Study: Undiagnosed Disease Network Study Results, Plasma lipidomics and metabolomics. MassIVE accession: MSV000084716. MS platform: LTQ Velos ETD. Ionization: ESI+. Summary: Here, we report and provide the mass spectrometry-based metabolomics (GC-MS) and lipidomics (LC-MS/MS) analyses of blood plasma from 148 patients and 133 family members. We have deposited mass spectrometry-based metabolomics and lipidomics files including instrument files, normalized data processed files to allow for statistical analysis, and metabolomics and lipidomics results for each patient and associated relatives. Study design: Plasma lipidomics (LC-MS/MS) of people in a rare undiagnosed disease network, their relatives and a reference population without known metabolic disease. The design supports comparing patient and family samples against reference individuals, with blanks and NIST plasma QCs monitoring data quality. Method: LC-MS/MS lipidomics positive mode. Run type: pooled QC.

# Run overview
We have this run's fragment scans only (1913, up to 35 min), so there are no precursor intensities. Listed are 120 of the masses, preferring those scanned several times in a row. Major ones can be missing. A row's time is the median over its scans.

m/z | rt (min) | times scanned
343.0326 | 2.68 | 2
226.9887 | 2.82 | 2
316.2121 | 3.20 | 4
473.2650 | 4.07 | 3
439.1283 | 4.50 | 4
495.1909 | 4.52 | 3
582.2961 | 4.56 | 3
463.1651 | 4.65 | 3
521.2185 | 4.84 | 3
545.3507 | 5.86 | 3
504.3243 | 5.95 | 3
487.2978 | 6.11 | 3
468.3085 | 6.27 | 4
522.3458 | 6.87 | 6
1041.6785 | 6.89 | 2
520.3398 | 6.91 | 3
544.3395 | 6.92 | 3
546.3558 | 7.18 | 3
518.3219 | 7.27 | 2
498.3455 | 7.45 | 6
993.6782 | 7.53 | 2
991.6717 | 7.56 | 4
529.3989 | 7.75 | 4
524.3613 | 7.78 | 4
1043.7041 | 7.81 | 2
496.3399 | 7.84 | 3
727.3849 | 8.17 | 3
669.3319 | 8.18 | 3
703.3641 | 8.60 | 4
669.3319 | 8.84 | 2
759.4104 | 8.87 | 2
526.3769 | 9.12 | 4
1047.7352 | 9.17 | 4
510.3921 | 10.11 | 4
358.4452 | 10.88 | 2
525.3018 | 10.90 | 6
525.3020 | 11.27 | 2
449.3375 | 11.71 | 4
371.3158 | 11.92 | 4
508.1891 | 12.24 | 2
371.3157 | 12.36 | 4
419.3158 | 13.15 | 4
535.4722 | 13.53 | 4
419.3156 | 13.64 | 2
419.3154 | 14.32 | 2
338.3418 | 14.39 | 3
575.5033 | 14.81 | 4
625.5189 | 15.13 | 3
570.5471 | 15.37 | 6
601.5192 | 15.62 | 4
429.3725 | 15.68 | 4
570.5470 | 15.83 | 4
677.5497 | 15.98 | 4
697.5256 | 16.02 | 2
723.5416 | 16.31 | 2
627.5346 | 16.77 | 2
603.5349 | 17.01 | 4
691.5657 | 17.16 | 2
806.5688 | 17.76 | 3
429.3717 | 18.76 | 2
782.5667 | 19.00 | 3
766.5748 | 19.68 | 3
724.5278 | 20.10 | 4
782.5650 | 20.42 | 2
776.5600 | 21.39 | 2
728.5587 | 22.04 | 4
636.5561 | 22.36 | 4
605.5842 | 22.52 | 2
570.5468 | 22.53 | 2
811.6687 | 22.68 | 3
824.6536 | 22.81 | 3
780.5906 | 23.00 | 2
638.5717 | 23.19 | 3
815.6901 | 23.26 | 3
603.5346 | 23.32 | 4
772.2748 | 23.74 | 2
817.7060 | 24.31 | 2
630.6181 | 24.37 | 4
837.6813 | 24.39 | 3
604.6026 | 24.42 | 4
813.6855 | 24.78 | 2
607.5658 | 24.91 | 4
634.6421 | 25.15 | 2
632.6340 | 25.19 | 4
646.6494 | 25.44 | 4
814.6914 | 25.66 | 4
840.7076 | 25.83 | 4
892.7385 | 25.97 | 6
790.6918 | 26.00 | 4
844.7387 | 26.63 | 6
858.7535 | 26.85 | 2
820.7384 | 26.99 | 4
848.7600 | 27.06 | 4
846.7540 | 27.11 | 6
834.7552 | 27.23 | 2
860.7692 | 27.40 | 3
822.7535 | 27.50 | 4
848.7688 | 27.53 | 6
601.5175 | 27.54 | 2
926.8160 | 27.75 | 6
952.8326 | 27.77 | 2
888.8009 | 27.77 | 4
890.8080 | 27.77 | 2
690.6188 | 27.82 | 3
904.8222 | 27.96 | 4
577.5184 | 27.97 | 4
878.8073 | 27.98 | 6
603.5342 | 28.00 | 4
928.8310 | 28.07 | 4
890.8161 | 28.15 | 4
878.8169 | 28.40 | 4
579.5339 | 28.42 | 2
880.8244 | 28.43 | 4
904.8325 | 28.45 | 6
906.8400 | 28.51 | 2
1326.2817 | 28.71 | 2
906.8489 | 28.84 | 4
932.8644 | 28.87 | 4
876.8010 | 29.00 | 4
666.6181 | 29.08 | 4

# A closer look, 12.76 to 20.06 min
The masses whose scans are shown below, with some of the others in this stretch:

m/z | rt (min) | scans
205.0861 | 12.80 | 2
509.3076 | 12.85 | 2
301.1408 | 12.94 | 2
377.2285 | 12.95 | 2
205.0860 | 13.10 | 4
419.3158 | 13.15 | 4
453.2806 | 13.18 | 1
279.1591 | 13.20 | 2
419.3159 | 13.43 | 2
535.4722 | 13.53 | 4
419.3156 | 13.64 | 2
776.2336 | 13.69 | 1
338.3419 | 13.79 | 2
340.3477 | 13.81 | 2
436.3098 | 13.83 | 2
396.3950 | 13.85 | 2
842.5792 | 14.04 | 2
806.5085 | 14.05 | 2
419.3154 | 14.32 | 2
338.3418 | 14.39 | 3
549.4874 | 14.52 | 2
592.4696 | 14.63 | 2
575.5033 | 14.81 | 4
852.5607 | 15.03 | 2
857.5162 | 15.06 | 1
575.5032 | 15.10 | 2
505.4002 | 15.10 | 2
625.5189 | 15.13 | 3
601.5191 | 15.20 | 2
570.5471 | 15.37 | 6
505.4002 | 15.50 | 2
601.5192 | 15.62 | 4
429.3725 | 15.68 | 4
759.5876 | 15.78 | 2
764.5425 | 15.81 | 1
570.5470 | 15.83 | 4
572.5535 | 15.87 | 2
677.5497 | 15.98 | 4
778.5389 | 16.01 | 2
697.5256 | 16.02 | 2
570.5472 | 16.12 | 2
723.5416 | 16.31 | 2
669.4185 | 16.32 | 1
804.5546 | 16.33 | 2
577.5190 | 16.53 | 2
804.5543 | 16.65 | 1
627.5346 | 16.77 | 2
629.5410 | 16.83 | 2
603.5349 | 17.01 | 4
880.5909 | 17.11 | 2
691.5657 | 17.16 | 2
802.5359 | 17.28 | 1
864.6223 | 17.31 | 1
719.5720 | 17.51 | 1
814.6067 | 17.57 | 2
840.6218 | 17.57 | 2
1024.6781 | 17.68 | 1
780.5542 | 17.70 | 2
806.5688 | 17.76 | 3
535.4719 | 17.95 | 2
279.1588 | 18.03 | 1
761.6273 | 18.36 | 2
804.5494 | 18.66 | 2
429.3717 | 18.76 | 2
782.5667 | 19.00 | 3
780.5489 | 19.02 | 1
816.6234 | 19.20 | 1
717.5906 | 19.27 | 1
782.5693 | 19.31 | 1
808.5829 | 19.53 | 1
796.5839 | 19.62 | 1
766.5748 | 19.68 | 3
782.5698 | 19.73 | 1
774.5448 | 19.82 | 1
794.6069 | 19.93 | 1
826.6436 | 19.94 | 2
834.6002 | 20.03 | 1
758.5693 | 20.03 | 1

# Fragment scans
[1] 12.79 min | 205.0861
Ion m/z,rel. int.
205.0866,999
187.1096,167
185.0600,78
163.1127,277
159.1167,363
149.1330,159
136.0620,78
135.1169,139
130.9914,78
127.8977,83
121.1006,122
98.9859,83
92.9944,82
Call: Best ion formula, uncertain: C12H13O3+. A better scan would help confirm this.

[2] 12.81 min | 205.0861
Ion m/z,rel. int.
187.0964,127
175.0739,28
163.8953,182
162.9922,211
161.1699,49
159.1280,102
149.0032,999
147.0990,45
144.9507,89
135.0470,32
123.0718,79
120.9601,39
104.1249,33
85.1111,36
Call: Best ion formula, uncertain: C12H13O3+. A better scan would help confirm this. Much of the strong signal is not assigned to this ion.

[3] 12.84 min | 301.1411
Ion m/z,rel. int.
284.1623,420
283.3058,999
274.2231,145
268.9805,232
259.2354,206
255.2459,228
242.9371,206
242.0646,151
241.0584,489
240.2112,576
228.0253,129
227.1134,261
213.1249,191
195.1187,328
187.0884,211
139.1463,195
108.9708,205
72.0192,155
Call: Composition C16H22NaO4+; not identified further. This ion alone may not settle the call. Much of the strong signal is not assigned to this ion.

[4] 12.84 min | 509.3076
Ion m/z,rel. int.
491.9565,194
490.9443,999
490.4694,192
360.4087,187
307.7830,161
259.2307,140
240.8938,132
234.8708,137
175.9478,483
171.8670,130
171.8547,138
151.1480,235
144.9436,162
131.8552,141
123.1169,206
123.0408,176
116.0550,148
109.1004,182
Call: Small ions: 151.1480 C11H19+, 123.1169 C9H15+. No confident formula. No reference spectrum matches.

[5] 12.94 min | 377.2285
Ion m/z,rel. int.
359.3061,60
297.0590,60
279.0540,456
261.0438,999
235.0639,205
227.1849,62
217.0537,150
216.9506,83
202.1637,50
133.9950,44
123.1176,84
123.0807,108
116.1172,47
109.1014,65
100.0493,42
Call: Small ions: 123.0807 C8H11O+, 109.1014 C8H13+. No confident formula. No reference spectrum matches.

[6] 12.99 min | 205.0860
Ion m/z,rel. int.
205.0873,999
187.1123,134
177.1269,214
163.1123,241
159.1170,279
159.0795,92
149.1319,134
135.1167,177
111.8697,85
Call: Best ion formula, uncertain: C12H13O3+. A better scan would help confirm this.

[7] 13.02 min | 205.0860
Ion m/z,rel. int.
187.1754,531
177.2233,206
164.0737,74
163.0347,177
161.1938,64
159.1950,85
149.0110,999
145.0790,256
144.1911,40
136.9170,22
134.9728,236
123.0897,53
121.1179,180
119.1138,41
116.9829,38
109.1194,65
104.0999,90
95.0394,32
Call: Best ion formula, uncertain: C12H13O3+. A better scan would help confirm this. Much of the strong signal is not assigned to this ion.

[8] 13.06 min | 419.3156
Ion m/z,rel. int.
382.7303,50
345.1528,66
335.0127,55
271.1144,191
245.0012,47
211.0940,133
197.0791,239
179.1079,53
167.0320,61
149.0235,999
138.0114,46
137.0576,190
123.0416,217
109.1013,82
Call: Composition C26H43O4+; not identified further. Confidence 0.97. Class: Benzene and substituted derivatives. A better scan would help confirm this.
Annotated peaks:
  149.0235 C8H5O3+
  109.1013 C8H13+

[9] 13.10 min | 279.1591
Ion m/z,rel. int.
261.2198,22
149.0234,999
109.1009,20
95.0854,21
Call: Tentatively Dibutyl phthalate, CCCCOC(=O)c1ccccc1C(=O)OCCCC or a related isomer (C16H22O4, [M+H]+). Confidence 0.52. Class: Benzene and substituted derivatives.
Annotated peaks:
  149.0234 C8H5O3+

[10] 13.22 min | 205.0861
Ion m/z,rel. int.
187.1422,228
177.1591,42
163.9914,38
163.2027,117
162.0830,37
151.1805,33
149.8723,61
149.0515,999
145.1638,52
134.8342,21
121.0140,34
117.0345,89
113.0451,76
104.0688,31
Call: Composition C12H13O3+; not identified further. A better scan would help confirm this. Much of the strong signal is not assigned to this ion.

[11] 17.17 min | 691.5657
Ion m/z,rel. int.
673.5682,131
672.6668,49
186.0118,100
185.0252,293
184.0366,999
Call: Likely inorganic or metal-containing ion. A better scan would help confirm this. Confidence 0.75.

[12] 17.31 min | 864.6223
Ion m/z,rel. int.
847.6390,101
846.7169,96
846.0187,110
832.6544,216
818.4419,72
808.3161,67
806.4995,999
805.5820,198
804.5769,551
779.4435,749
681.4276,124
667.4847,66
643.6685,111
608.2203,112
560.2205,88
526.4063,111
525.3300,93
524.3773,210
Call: Best ion formula, uncertain: C46H90NO11S+. A better scan would help confirm this. Much of the strong signal is not assigned to this ion.

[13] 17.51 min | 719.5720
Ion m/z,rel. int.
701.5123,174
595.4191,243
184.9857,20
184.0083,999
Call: A weak lead: SM 34:1;O3, C39H79N2O7P, [M+H]+. A better scan would help confirm this. Confidence 0.54.

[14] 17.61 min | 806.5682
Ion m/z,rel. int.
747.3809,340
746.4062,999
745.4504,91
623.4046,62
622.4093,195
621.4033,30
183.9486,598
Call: Best ion formula, uncertain: C46H81NO8P+. A better scan would help confirm this. Much of the strong signal is not assigned to this ion.

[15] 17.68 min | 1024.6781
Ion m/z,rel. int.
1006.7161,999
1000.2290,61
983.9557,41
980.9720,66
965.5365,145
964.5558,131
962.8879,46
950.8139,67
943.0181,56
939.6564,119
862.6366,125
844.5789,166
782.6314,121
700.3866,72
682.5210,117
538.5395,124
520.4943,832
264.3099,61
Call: Best ion formula, uncertain: C52H98NO18+. A better scan would help confirm this. Much of the strong signal is not assigned to this ion.

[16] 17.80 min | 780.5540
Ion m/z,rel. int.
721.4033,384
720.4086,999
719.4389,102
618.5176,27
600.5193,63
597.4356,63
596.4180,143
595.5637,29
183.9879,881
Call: Best ion formula, uncertain: C44H79NO8P+. Much of the strong signal is not assigned to this ion.

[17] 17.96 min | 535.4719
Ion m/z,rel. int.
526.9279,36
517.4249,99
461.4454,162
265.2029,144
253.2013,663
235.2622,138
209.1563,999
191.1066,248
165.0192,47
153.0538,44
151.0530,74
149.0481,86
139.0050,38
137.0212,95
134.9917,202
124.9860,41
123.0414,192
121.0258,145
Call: Composition C34H63O4+; not identified further. A better scan would help confirm this. Much of the strong signal is not assigned to this ion.

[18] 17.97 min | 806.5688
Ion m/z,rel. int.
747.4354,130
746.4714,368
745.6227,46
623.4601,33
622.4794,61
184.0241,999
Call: C46H81NO8P+; most likely C46H80NO8P as [M+H]+. No structure assigned. A better scan would help confirm this. Confidence 0.79.
Annotated peaks:
  622.4794 C33H69NO7P+
  184.0241 C7H6NO5+

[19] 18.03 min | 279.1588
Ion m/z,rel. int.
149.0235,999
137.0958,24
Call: Tentatively Dibutyl phthalate, CCCCOC(=O)c1ccccc1C(=O)OCCCC or a related isomer (C16H22O4, [M+H]+). Confidence 0.52. Class: Benzene and substituted derivatives.
Annotated peaks:
  149.0235 C8H5O3+

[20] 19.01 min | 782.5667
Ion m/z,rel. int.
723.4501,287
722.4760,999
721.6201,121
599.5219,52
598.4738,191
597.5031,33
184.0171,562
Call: Best ion formula, uncertain: C44H81NO8P+. A better scan would help confirm this. Much of the strong signal is not assigned to this ion.

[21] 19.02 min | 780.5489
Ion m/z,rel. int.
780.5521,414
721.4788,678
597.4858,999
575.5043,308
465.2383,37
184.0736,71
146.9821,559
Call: C42H80NNaO8P+; most likely C42H80NO8P as [M+Na]+. No structure assigned. Confidence 0.83. Class: Glycerophospholipids.
Annotated peaks:
  780.5521 C42H80NNaO8P+ (precursor)
  721.4788 C39H71NaO8P+
  575.5043 C37H67O4+
  146.9821 C2H5NaO4P+

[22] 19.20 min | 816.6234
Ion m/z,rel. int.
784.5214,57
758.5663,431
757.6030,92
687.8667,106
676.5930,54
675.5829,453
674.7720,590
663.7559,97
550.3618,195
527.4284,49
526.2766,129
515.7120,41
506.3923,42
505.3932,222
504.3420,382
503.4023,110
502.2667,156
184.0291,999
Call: Best ion formula, uncertain: C44H87N3O8P+. This ion alone may not settle the call. Confidence 0.55.
Annotated peaks:
  550.3618 C26H53N3O7P+
  504.3420 C21H51N3O8P+
  184.0291 C8H9O3P+•

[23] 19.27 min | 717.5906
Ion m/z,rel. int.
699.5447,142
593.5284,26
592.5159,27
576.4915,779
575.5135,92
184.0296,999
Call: Best ion formula, uncertain: C40H82N2O6P+. A better scan would help confirm this.

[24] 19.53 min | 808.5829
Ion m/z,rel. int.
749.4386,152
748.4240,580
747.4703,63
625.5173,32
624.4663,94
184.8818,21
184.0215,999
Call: Best ion formula, uncertain: C46H83NO8P+. A better scan would help confirm this.

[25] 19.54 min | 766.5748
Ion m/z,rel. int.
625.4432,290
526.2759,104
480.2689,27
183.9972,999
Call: Best ion formula, uncertain: C44H81NO7P+. A better scan would help confirm this. Much of the strong signal is not assigned to this ion.

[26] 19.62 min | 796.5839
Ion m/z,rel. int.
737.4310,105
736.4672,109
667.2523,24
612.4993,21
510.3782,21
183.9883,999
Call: Best ion formula, uncertain: C45H83NO8P+. A better scan would help confirm this.

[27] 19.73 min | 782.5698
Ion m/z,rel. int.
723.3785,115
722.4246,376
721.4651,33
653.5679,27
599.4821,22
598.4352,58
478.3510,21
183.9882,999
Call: Best ion formula, uncertain: C44H81NO8P+.

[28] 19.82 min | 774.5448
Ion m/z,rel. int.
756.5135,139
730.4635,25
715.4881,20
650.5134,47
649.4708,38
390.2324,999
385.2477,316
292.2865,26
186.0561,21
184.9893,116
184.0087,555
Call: Composition C45H77NO7P+; not identified further. A better scan would help confirm this.

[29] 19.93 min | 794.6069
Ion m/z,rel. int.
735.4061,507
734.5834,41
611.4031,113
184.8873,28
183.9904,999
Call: Composition C46H85NO7P+; not identified further. A better scan would help confirm this.

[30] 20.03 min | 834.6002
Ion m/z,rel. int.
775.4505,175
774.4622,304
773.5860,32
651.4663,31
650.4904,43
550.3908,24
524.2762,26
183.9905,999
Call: Composition C48H85NO8P+; not identified further. A better scan would help confirm this.

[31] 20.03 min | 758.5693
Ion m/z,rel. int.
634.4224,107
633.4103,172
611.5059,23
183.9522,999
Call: Best ion formula, uncertain: C42H81NO8P+. A better scan would help confirm this. Much of the strong signal is not assigned to this ion.

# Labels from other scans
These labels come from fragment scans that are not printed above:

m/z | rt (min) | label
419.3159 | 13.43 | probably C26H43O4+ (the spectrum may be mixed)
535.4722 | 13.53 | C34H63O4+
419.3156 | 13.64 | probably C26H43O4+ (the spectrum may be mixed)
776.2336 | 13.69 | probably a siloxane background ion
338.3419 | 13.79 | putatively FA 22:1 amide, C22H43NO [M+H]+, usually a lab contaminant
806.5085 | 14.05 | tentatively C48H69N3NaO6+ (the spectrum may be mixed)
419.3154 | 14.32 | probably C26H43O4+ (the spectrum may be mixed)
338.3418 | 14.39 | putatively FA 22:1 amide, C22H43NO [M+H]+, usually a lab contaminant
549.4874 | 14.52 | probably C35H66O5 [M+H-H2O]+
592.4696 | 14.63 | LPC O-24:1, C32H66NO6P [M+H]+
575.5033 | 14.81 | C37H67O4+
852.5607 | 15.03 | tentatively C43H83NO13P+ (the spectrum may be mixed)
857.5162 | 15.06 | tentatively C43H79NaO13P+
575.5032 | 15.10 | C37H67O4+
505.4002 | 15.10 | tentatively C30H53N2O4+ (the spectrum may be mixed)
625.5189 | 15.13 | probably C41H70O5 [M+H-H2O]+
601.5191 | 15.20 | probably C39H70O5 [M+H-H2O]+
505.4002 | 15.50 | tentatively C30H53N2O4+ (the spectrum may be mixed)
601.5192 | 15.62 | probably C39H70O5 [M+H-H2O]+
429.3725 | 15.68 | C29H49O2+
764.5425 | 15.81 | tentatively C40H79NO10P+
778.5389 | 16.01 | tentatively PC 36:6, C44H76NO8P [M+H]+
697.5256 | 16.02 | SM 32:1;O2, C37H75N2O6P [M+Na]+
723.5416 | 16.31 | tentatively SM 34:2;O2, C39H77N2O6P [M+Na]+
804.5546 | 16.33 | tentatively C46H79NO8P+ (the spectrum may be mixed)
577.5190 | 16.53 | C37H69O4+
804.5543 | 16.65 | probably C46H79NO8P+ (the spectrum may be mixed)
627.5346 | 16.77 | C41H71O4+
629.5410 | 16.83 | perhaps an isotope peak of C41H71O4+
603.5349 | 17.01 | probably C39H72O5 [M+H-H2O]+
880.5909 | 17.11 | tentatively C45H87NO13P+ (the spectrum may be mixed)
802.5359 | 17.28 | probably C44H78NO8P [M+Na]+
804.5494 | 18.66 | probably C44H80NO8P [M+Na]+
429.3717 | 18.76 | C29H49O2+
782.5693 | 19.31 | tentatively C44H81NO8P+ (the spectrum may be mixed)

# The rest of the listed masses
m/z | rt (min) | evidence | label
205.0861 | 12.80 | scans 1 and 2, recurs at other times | tentatively C12H13O3+ (perhaps background, or a peak's tail)
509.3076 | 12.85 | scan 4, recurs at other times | unlabelled (perhaps background, or a peak's tail)
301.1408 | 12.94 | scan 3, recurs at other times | probably C16H22NaO4+ (the spectrum may be mixed) (perhaps background, or a peak's tail)
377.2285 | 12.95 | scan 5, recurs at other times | unlabelled (perhaps background, or a peak's tail)
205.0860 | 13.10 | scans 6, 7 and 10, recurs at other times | tentatively C12H13O3+ (perhaps background, or a peak's tail)
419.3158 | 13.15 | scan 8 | probably C26H43O4+
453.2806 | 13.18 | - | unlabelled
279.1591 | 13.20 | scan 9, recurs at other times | tentatively Dibutyl phthalate or an isomer, C16H22O4 [M+H]+, usually a lab contaminant (perhaps background, or a peak's tail)
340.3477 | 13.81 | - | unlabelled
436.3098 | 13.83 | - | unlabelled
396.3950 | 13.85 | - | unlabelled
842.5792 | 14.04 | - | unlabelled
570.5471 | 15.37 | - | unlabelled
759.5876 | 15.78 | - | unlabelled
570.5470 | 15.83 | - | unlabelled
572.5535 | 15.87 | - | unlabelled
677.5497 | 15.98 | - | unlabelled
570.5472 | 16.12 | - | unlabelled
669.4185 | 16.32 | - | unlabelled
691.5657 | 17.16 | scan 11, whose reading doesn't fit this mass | unlabelled
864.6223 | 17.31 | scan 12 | tentatively C46H90NO11S+ (the spectrum may be mixed)
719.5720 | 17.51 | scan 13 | tentatively SM 34:1;O3, C39H79N2O7P [M+H]+
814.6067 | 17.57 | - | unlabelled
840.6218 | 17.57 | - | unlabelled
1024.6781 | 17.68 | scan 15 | tentatively C52H98NO18+ (the spectrum may be mixed)
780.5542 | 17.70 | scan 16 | tentatively C44H79NO8P+ (the spectrum may be mixed)
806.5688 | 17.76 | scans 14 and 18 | probably C46H80NO8P [M+H]+
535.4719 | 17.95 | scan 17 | probably C34H63O4+ (the spectrum may be mixed)
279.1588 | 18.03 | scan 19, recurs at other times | tentatively Dibutyl phthalate or an isomer, C16H22O4 [M+H]+, usually a lab contaminant (perhaps background, or a peak's tail)
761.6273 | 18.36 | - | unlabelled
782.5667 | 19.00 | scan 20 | tentatively C44H81NO8P+ (the spectrum may be mixed)
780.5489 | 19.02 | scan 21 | probably C42H80NO8P [M+Na]+
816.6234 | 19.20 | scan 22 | tentatively C44H87N3O8P+
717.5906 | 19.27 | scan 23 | tentatively C40H82N2O6P+
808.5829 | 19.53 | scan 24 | tentatively C46H83NO8P+
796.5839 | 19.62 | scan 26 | tentatively C45H83NO8P+
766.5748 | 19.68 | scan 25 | tentatively C44H81NO7P+ (the spectrum may be mixed)
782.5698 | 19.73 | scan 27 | tentatively C44H81NO8P+
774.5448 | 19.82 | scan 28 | probably C45H77NO7P+
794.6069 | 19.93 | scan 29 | probably C46H85NO7P+
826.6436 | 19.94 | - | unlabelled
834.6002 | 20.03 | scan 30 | probably C48H85NO8P+
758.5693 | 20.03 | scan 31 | tentatively C42H81NO8P+ (the spectrum may be mixed)